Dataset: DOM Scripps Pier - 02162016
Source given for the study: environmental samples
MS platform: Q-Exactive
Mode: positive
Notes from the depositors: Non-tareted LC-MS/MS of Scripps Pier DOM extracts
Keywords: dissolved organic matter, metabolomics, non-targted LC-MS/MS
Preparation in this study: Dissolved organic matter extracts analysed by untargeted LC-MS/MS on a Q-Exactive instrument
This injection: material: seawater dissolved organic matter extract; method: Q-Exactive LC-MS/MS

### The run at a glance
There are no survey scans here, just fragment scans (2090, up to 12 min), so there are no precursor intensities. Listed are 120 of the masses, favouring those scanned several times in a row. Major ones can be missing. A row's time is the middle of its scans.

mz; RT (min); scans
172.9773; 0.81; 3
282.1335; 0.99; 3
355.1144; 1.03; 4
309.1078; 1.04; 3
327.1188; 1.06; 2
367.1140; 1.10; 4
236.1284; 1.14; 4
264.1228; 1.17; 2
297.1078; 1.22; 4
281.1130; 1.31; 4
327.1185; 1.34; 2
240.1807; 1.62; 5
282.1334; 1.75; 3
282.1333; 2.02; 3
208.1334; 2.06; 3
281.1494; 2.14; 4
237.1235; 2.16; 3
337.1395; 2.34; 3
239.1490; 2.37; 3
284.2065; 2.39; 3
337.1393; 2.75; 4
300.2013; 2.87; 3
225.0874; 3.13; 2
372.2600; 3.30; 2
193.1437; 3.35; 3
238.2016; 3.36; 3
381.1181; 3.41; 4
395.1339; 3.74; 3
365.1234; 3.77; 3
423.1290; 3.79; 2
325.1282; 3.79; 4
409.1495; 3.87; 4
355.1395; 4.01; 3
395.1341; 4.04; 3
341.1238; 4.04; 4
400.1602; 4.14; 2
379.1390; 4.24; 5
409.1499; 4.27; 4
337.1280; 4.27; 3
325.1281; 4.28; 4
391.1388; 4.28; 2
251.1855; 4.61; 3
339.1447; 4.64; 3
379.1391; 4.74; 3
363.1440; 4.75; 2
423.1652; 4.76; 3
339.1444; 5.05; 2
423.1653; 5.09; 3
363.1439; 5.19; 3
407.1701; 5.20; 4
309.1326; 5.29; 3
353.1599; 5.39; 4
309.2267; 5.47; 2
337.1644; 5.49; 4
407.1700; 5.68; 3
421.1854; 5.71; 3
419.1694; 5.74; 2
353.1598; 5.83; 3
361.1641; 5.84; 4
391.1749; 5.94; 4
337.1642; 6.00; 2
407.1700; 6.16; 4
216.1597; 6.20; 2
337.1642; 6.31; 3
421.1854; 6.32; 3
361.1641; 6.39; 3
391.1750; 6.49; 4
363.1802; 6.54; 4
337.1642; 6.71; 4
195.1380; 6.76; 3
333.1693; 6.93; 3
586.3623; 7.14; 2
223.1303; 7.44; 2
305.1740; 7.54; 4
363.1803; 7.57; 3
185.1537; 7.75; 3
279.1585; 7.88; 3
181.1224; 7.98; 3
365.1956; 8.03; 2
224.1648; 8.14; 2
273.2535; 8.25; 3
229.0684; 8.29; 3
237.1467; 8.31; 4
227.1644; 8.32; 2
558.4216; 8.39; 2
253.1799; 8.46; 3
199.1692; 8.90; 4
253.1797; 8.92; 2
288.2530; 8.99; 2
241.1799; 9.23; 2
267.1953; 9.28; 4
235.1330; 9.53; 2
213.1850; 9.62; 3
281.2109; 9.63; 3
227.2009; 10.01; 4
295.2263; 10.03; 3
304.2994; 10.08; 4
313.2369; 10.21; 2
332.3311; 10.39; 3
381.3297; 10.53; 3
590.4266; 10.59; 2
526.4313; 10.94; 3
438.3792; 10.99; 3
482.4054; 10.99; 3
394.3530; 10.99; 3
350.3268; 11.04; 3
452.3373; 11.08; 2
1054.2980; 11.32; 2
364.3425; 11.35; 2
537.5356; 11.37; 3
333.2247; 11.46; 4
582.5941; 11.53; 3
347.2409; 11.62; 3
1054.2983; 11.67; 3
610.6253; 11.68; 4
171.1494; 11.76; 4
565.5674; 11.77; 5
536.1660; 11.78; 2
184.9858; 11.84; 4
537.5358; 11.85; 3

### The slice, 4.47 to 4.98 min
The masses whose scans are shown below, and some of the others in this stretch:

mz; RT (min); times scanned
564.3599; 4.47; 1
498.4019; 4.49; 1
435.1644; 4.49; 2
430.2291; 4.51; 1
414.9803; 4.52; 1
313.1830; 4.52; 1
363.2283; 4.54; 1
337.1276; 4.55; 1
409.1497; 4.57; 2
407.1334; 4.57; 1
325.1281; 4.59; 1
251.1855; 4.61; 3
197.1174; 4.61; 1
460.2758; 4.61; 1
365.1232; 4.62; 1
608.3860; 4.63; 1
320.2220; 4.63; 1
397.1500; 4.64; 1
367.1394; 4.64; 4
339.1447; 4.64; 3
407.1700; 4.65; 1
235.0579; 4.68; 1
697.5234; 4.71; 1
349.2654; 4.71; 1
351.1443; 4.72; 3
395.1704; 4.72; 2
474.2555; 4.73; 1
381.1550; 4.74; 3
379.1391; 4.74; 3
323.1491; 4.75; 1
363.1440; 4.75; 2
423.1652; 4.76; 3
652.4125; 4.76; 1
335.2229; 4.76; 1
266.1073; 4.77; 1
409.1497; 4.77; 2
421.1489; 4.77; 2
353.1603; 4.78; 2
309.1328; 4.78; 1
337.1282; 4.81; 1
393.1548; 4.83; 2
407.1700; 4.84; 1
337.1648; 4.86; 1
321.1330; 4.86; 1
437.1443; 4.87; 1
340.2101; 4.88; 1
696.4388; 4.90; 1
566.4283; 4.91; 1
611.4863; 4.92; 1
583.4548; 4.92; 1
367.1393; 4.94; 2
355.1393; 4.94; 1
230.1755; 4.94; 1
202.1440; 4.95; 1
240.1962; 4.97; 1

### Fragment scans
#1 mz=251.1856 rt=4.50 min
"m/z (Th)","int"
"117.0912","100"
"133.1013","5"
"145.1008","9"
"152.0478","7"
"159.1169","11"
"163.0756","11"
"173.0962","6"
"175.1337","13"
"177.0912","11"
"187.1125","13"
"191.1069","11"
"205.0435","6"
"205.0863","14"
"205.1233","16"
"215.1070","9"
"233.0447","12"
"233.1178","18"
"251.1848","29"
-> C12H27O5+; most likely C12H26O5 as [M+H]+. No structure assigned.

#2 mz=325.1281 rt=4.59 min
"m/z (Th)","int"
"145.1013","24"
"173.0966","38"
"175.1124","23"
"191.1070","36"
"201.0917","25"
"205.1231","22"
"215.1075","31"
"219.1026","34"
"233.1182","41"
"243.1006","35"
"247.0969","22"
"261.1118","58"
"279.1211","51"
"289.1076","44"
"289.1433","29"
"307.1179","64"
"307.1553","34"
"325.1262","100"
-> Mass differences fit H2O to 307.1179, 2 H2O to 289.1076, CH2O2 + H2O to 261.1118. By mass alone: 145.1013 C11H13+.

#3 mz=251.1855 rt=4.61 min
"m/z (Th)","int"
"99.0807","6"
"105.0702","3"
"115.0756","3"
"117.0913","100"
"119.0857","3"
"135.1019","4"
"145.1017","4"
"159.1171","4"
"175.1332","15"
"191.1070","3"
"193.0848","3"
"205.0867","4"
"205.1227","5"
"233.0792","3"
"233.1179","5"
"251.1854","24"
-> C12H27O5+; most likely C12H26O5 as [M+H]+. No structure assigned. Class: Organooxygen compounds.
Annotated peaks:
  99.0807 C6H11O+
  117.0913 C6H13O2+
  135.1019 C6H15O3+
  175.1332 C9H19O3+ (loss of C3H8O2)
  251.1854 C12H27O5+ precursor

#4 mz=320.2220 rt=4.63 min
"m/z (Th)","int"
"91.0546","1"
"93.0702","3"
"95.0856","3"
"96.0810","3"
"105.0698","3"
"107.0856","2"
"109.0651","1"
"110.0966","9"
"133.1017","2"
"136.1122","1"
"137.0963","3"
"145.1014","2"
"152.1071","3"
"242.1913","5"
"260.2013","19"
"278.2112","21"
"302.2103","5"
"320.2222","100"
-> Composition C19H30NO3+; not identified further.
Annotated peaks:
  91.0546 C7H7+
  93.0702 C7H9+
  95.0856 C7H11+
  96.0810 C6H10N+
  105.0698 C8H9+
  107.0856 C8H11+
  109.0651 C7H9O+
  110.0966 C7H12N+
  133.1017 C10H13+
  136.1122 C9H14N+
  137.0963 C9H13O+
  145.1014 C11H13+
  152.1071 C9H14NO+
  242.1913 C17H24N+ (loss of C2H6O3)
  260.2013 C17H26NO+ (loss of C2H4O2)
  278.2112 C17H28NO2+ (loss of C2H2O)
  320.2222 C19H30NO3+ precursor

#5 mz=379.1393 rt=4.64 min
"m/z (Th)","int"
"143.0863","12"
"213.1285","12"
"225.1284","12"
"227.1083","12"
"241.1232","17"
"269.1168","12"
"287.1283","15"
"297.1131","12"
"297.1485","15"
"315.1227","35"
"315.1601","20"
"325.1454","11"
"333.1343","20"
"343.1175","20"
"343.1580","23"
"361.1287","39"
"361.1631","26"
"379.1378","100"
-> Best ion formula, uncertain: C19H23O8+.
Annotated peaks:
  143.0863 C11H11+
  213.1285 C15H17O+
  225.1284 C16H17O+
  241.1232 C16H17O2+
  269.1168 C17H17O3+
  287.1283 C17H19O4+ (loss of C2H4O4)
  297.1131 C18H17O4+
  315.1227 C18H19O5+ (loss of CH2O2 + H2O)
  333.1343 C18H21O6+ (loss of CH2O2)
  343.1175 C19H19O6+ (loss of 2 H2O)
  361.1287 C19H21O7+ (loss of H2O)
  379.1378 C19H23O8+ precursor

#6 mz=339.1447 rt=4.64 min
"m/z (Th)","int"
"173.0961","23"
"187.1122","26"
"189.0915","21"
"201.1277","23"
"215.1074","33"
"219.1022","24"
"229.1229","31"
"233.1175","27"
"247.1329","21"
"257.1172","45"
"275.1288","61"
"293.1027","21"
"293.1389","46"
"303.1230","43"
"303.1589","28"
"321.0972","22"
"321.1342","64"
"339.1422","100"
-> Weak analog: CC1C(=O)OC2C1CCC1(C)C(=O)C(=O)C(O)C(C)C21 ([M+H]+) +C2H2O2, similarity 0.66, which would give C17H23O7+. Formula candidates: C17H23O7+, score 0.89; C18H19N4O3+, score 0.10. If right, neutral C17H22O7, [M+H]+. Under C17H23O7+: peaks explained: 321.1342 C17H21O6+, 303.1230 C17H19O5+, 293.1389 C16H21O5+, 293.1027 C15H17O6+, 275.1288 C16H19O4+, 257.1172 C16H17O3+, 247.1329 C15H19O3+, 233.1175 C14H17O3+, 229.1229 C15H17O2+, 219.1022 C13H15O3+, 215.1074 C14H15O2+, 201.1277 C14H17O+, 189.0915 C12H13O2+, 187.1122 C13H15O+, 173.0961 C12H13O+. Mass differences fit H2O to 321.1342, 2 H2O to 303.1230, CH2O2 to 293.1389, CH2O2 + H2O to 275.1288.

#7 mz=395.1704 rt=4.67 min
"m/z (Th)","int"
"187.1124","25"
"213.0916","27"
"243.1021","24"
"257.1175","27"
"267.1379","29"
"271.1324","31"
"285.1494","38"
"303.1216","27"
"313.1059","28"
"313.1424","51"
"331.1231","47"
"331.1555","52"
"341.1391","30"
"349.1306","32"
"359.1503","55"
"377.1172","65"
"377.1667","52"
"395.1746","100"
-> Mass differences fit 2 H2O to 359.1503, 3 H2O to 341.1391, CH2O2 + H2O to 331.1555.

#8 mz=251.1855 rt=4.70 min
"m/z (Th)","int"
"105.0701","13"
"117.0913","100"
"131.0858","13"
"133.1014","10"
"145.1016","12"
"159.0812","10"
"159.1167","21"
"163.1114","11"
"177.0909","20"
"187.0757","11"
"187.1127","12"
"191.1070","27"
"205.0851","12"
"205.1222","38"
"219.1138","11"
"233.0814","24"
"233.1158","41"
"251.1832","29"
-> C12H27O5+; most likely C12H26O5 as [M+H]+. No structure assigned.

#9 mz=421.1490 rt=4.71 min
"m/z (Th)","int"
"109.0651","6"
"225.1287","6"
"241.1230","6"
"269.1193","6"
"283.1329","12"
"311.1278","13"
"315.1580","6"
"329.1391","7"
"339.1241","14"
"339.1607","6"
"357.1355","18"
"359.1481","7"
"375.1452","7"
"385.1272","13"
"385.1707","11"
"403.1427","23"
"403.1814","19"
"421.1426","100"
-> Mass differences fit 2 H2O to 385.1272, CH2O2 to 375.1452. By mass alone: 109.0651 C7H9O+.

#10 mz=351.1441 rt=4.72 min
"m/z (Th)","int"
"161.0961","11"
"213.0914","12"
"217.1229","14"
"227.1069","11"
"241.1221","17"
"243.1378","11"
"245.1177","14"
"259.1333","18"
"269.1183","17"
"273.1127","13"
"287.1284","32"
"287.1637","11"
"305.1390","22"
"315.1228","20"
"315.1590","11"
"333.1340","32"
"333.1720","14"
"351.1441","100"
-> C18H23O7+; most likely C18H22O7 as [M+H]+. No structure assigned.
Annotated peaks:
  161.0961 C11H13O+
  213.0914 C14H13O2+
  217.1229 C14H17O2+
  227.1069 C15H15O2+
  241.1221 C16H17O2+
  243.1378 C16H19O2+
  245.1177 C15H17O3+
  259.1333 C16H19O3+ (loss of C2H4O4)
  269.1183 C17H17O3+
  273.1127 C16H17O4+ (loss of C2H6O3)
  287.1284 C17H19O4+ (loss of CH2O2 + H2O)
  305.1390 C17H21O5+ (loss of CH2O2)
  315.1228 C18H19O5+ (loss of 2 H2O)
  333.1340 C18H21O6+ (loss of H2O)
  351.1441 C18H23O7+ precursor

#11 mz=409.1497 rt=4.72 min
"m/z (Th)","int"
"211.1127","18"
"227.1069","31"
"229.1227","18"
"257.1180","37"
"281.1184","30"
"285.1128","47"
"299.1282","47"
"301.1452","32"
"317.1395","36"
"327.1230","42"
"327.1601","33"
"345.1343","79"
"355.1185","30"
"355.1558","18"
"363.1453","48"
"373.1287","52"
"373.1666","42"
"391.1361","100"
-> Mass differences fit 2 H2O to 373.1287, CH2O2 to 363.1453, 3 H2O to 355.1185, CH2O2 + H2O to 345.1343.

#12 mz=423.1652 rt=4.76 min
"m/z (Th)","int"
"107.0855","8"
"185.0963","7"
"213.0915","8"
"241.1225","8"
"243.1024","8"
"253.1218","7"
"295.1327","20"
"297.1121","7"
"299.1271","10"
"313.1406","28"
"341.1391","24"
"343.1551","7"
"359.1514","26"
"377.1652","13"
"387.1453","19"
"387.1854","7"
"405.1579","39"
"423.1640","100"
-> C21H27O9+; most likely C21H26O9 as [M+H]+. No structure assigned. Class: Prenol lipids.
Annotated peaks:
  107.0855 C8H11+
  185.0963 C13H13O+
  213.0915 C14H13O2+
  241.1225 C16H17O2+
  243.1024 C15H15O3+
  253.1218 C17H17O2+
  295.1327 C19H19O3+
  297.1121 C18H17O4+
  299.1271 C18H19O4+
  341.1391 C20H21O5+
  343.1551 C20H23O5+ (loss of CH4O4)
  387.1453 C21H23O7+ (loss of 2 H2O)
  423.1640 C21H27O9+ precursor

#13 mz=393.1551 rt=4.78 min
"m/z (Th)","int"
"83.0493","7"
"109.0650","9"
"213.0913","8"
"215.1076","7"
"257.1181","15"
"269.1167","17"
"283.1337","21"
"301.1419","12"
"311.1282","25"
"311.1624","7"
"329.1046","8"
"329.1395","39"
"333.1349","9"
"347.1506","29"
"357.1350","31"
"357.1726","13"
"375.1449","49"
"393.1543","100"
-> C20H25O8+; most likely C20H24O8 as [M+H]+. No structure assigned.
Annotated peaks:
  83.0493 C5H7O+
  109.0650 C7H9O+
  213.0913 C14H13O2+
  215.1076 C14H15O2+
  257.1181 C16H17O3+
  269.1167 C17H17O3+
  283.1337 C18H19O3+
  311.1282 C19H19O4+
  329.1395 C19H21O5+ (loss of CH2O2 + H2O)
  333.1349 C18H21O6+ (loss of C2H4O2)
  347.1506 C19H23O6+ (loss of CH2O2)
  357.1350 C20H21O6+ (loss of 2 H2O)
  375.1449 C20H23O7+ (loss of H2O)
  393.1543 C20H25O8+ precursor
Ranked candidates for C20H24O8 [M+H]+:
  CC1C(=O)OC2CC34C5CC(C(C)(C)C)C36CC(=O)OC6OC4(C(=O)O5)C21O (7%)
  CC1=CC(=O)C(O)C2(C)C1CC1OC(=O)C(C)C(CC(=O)O)C13COC(=O)C23 (5%)
  CC1=CC(=O)C(O)C2(C)C1C(O)C1OC(=O)CC3C(C)C4(O)C(=O)OCC31C42 (3%)
  none of these (85%)

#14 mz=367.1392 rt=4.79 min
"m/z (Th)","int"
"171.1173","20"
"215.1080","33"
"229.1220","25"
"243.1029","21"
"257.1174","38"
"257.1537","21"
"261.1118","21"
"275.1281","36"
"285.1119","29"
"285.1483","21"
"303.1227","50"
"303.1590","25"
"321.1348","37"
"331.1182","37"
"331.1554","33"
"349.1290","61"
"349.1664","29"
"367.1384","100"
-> C18H23O8+; most likely C18H22O8 as [M+H]+. No structure assigned.
Annotated peaks:
  171.1173 C13H15+
  215.1080 C14H15O2+
  229.1220 C15H17O2+
  243.1029 C15H15O3+
  257.1174 C16H17O3+
  261.1118 C15H17O4+
  275.1281 C16H19O4+ (loss of C2H4O4)
  285.1119 C17H17O4+
  303.1227 C17H19O5+ (loss of CH2O2 + H2O)
  321.1348 C17H21O6+ (loss of CH2O2)
  331.1182 C18H19O6+ (loss of 2 H2O)
  349.1290 C18H21O7+ (loss of H2O)
  367.1384 C18H23O8+ precursor

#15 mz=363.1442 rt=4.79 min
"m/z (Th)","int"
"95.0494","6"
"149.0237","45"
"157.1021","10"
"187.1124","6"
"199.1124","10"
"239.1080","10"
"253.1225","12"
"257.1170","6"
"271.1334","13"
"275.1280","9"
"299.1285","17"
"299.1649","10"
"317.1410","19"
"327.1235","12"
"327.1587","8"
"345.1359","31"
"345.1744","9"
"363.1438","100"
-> C19H23O7+; most likely C19H22O7 as [M+H]+. No structure assigned.
Annotated peaks:
  95.0494 C6H7O+
  149.0237 C8H5O3+
  157.1021 C12H13+
  187.1124 C13H15O+
  199.1124 C14H15O+
  239.1080 C16H15O2+
  253.1225 C17H17O2+
  257.1170 C16H17O3+
  271.1334 C17H19O3+ (loss of C2H4O4)
  275.1280 C16H19O4+ (loss of C3H4O3)
  299.1285 C18H19O4+ (loss of CH2O2 + H2O)
  327.1235 C19H19O5+ (loss of 2 H2O)
  363.1438 C19H23O7+ precursor
Ranked candidates for C19H22O7 [M+H]+:
  Nagilactone C, CC(C)c1oc(=O)cc2c1C(O)C1OC(=O)C3(C)C(O)C4OC4C2(C)C13 (20%)
  CC(CO)C1OC(=O)C=C2C3(C)CC4OC4C4(C)C(=O)OC(C34)C3OC213 (4%)
  Diosbulbin C, CC12CC(c3ccoc3)OC13CC(OC3=O)C1C(C(=O)O)CC(O)CC12 (3%)
  none of these (73%)

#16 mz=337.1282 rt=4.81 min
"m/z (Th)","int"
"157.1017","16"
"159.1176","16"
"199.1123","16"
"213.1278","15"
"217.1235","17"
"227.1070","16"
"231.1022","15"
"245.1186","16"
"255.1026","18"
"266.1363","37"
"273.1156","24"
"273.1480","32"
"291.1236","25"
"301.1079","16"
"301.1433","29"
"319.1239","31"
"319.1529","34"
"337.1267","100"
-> Mass differences fit 2 H2O to 301.1079, CH2O2 to 291.1236. By mass alone: 159.1176 C12H15+, 157.1017 C12H13+.

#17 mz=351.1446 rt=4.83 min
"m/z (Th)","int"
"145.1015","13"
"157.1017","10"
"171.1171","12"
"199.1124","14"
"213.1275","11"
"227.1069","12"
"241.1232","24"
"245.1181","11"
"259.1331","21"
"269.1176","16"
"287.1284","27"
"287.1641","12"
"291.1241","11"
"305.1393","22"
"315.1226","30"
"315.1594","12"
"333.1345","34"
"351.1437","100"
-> C18H23O7+; most likely C18H22O7 as [M+H]+. No structure assigned.
Annotated peaks:
  145.1015 C11H13+
  157.1017 C12H13+
  171.1171 C13H15+
  199.1124 C14H15O+
  213.1275 C15H17O+
  227.1069 C15H15O2+
  241.1232 C16H17O2+
  245.1181 C15H17O3+
  259.1331 C16H19O3+ (loss of C2H4O4)
  269.1176 C17H17O3+
  287.1284 C17H19O4+ (loss of CH2O2 + H2O)
  291.1241 C16H19O5+ (loss of C2H4O2)
  305.1393 C17H21O5+ (loss of CH2O2)
  315.1226 C18H19O5+ (loss of 2 H2O)
  333.1345 C18H21O6+ (loss of H2O)
  351.1437 C18H23O7+ precursor

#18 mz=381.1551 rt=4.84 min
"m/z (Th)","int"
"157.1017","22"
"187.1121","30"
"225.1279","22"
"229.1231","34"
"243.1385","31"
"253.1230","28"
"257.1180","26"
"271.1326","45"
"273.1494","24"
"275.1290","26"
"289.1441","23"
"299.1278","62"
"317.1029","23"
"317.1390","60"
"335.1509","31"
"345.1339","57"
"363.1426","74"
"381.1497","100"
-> Mass differences fit 2 H2O to 345.1339, CH2O2 to 335.1509, CH2O2 + H2O to 317.1390. By mass alone: 157.1017 C12H13+.

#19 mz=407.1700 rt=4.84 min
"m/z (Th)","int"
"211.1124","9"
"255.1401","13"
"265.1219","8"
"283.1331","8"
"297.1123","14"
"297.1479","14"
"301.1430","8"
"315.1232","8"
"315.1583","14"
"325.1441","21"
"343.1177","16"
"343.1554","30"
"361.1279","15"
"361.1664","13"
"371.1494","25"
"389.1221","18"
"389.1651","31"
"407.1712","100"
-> C21H27O8+; most likely C21H26O8 as [M+H]+. No structure assigned.
Annotated peaks:
  211.1124 C15H15O+
  265.1219 C18H17O2+
  283.1331 C18H19O3+
  297.1123 C18H17O4+
  297.1479 C19H21O3+
  301.1430 C18H21O4+
  315.1232 C18H19O5+ (loss of C3H8O3)
  315.1583 C19H23O4+ (loss of C2H4O4)
  325.1441 C20H21O4+
  343.1177 C19H19O6+
  343.1554 C20H23O5+ (loss of CH2O2 + H2O)
  361.1279 C19H21O7+ (loss of C2H6O)
  361.1664 C20H25O6+ (loss of CH2O2)
  371.1494 C21H23O6+ (loss of 2 H2O)
  407.1712 C21H27O8+ precursor

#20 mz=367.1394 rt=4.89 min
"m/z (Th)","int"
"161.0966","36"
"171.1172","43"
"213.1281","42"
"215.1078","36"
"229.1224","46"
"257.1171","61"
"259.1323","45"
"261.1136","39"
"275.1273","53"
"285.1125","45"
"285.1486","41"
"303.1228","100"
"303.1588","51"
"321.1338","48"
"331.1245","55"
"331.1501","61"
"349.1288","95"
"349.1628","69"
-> Mass differences fit H2O to 349.1288, CH2O2 to 321.1338, CH2O2 + H2O to 303.1228. By mass alone: 171.1172 C13H15+.

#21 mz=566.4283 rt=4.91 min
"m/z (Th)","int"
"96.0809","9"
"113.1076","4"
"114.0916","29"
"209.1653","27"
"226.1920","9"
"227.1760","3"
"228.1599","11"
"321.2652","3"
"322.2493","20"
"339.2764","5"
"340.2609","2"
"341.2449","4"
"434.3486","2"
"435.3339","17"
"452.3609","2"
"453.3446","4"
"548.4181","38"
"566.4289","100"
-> [M+H]+ of C30H55N5O5; best candidate, uncertain: O=C1CCCCCNC(=O)CCCCCNC(=O)CCCCCNC(=O)CCCCCNC(=O)CCCCCN1.
Annotated peaks:
  96.0809 C6H10N+
  113.1076 C6H13N2+
  114.0916 C6H12NO+
  209.1653 C12H21N2O+
  226.1920 C12H24N3O+
  227.1760 C12H23N2O2+
  228.1599 C12H22NO3+
  322.2493 C18H32N3O2+
  339.2764 C18H35N4O2+
  340.2609 C18H34N3O3+
  341.2449 C18H33N2O4+
  434.3486 C24H44N5O2+
  435.3339 C24H43N4O3+
  452.3609 C24H46N5O3+
  453.3446 C24H45N4O4+
  548.4181 C30H54N5O4+ (loss of H2O)
  566.4289 C30H56N5O5+ precursor
Ranked candidates for C30H55N5O5 [M+H]+:
  O=C1CCCCCNC(=O)CCCCCNC(=O)CCCCCNC(=O)CCCCCNC(=O)CCCCCN1 (58%)
  none of these (42%)

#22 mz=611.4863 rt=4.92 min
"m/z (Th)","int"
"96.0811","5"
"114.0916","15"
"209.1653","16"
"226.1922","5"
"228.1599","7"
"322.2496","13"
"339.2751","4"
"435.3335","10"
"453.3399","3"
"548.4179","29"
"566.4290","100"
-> Mass differences fit C2H7N to 566.4290. By mass alone: 114.0916 C6H12NO+.

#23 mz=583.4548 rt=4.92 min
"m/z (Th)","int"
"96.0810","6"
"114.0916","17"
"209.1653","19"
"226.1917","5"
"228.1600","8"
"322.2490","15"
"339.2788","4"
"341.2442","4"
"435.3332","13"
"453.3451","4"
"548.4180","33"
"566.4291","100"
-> Elutes with scan 21, and the two masses fit one molecule, C30H55N5O5, as [M+H]+ there and [M+NH4]+ here. The ion is then C30H59N6O5+.
Annotated peaks:
  96.0810 C6H10N+
  114.0916 C6H12NO+
  209.1653 C12H21N2O+
  226.1917 C12H24N3O+
  228.1600 C12H22NO3+
  322.2490 C18H32N3O2+
  435.3332 C24H43N4O3+
  548.4180 C30H54N5O4+ (loss of H2O + NH3)
  566.4291 C30H56N5O5+ (loss of NH3)
Ranked candidates for C30H55N5O5 [M+NH4]+:
  O=C1CCCCCNC(=O)CCCCCNC(=O)CCCCCNC(=O)CCCCCNC(=O)CCCCCN1 (49%)
  none of these (51%)

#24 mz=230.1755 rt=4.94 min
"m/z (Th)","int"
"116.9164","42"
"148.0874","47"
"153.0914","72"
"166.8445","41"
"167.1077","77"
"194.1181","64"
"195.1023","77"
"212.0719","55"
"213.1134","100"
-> Best ion formula, uncertain: C12H24NO3+.

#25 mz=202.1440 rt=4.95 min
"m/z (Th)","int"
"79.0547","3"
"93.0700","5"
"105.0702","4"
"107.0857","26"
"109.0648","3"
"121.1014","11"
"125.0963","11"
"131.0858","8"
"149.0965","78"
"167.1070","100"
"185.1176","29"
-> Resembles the [M+NH4]+ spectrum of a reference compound (CC(C)(O)C1CC=C(CCO)C(O)C1, m/z 218.1751); the precursor differs by -CH4. Formula C10H16O3, [M+NH4]+. The formula is firmer than the structure.
Annotated peaks:
  79.0547 C6H7+
  93.0700 C7H9+
  105.0702 C8H9+
  107.0857 C8H11+
  109.0648 C7H9O+
  121.1014 C9H13+
  125.0963 C8H13O+ (loss of C2H7NO2)
  131.0858 C10H11+
  149.0965 C10H13O+ (loss of 2 H2O + NH3)
  167.1070 C10H15O2+ (loss of H2O + NH3)

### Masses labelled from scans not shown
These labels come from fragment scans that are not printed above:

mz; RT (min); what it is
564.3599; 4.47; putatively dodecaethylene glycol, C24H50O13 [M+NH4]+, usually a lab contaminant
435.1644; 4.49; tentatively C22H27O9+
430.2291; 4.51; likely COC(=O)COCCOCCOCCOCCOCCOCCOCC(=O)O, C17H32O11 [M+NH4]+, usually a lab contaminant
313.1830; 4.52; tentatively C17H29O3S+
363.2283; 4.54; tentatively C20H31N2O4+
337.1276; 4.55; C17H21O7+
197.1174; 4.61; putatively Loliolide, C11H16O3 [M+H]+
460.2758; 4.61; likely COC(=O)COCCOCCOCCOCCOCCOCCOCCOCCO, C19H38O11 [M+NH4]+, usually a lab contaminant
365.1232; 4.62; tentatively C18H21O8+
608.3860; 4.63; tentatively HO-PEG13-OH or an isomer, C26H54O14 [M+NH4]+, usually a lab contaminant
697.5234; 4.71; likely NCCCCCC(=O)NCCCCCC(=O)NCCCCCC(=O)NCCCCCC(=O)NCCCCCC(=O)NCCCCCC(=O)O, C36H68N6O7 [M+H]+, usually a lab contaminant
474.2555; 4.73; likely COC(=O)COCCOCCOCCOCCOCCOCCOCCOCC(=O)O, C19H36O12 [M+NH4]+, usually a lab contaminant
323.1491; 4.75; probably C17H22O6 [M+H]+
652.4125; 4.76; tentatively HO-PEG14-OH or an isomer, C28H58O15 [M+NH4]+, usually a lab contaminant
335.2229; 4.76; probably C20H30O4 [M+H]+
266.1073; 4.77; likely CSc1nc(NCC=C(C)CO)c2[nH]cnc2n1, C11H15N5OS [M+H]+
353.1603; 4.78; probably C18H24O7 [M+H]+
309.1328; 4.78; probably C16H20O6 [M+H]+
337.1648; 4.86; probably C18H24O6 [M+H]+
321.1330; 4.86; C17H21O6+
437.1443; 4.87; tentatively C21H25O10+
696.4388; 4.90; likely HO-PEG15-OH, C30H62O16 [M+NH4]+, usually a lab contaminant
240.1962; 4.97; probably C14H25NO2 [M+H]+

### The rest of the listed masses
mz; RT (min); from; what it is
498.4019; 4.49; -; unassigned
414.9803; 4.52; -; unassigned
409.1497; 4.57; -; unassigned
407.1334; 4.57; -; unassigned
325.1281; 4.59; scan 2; unassigned
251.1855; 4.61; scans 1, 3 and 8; probably C12H26O5 [M+H]+
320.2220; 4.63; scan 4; C19H30NO3+
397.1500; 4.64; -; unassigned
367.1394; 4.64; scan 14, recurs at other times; probably C18H22O8 [M+H]+ (perhaps background, or a peak's tail)
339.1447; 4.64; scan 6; unassigned
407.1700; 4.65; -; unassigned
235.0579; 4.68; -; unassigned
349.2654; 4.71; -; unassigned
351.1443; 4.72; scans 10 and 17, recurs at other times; probably C18H22O7 [M+H]+ (perhaps background, or a peak's tail)
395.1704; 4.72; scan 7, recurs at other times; unassigned (perhaps background, or a peak's tail)
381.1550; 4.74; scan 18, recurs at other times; unassigned (perhaps background, or a peak's tail)
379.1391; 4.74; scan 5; tentatively C19H23O8+
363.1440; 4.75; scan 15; probably C19H22O7 [M+H]+
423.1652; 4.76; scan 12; probably C21H26O9 [M+H]+
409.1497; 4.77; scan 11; unassigned
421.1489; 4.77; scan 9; unassigned
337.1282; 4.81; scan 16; unassigned
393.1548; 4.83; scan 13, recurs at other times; probably C20H24O8 [M+H]+ (perhaps background, or a peak's tail)
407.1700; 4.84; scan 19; probably C21H26O8 [M+H]+
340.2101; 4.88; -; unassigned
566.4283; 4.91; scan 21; tentatively O=C1CCCCCNC(=O)CCCCCNC(=O)CCCCCNC(=O)CCCCCNC(=O)CCCCCN1, C30H55N5O5 [M+H]+, usually a lab contaminant
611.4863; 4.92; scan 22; unassigned
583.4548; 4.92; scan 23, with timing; probably [M+NH4]+ of the molecule that gives 566.4283 (C30H55N5O5), usually a lab contaminant
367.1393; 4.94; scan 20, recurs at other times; unassigned (perhaps background, or a peak's tail)
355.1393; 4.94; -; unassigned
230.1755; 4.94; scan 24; tentatively C12H24NO3+
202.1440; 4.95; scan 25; probably C10H16O3 [M+NH4]+

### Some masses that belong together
- At 4.91 min, 2 masses probably come from one molecule, tentatively O=C1CCCCCNC(=O)CCCCCNC(=O)CCCCCNC(=O)CCCCCNC(=O)CCCCCN1 (C30H55N5O5), usually a lab contaminant: 566.4283 [M+H]+ and 583.4548 [M+NH4]+.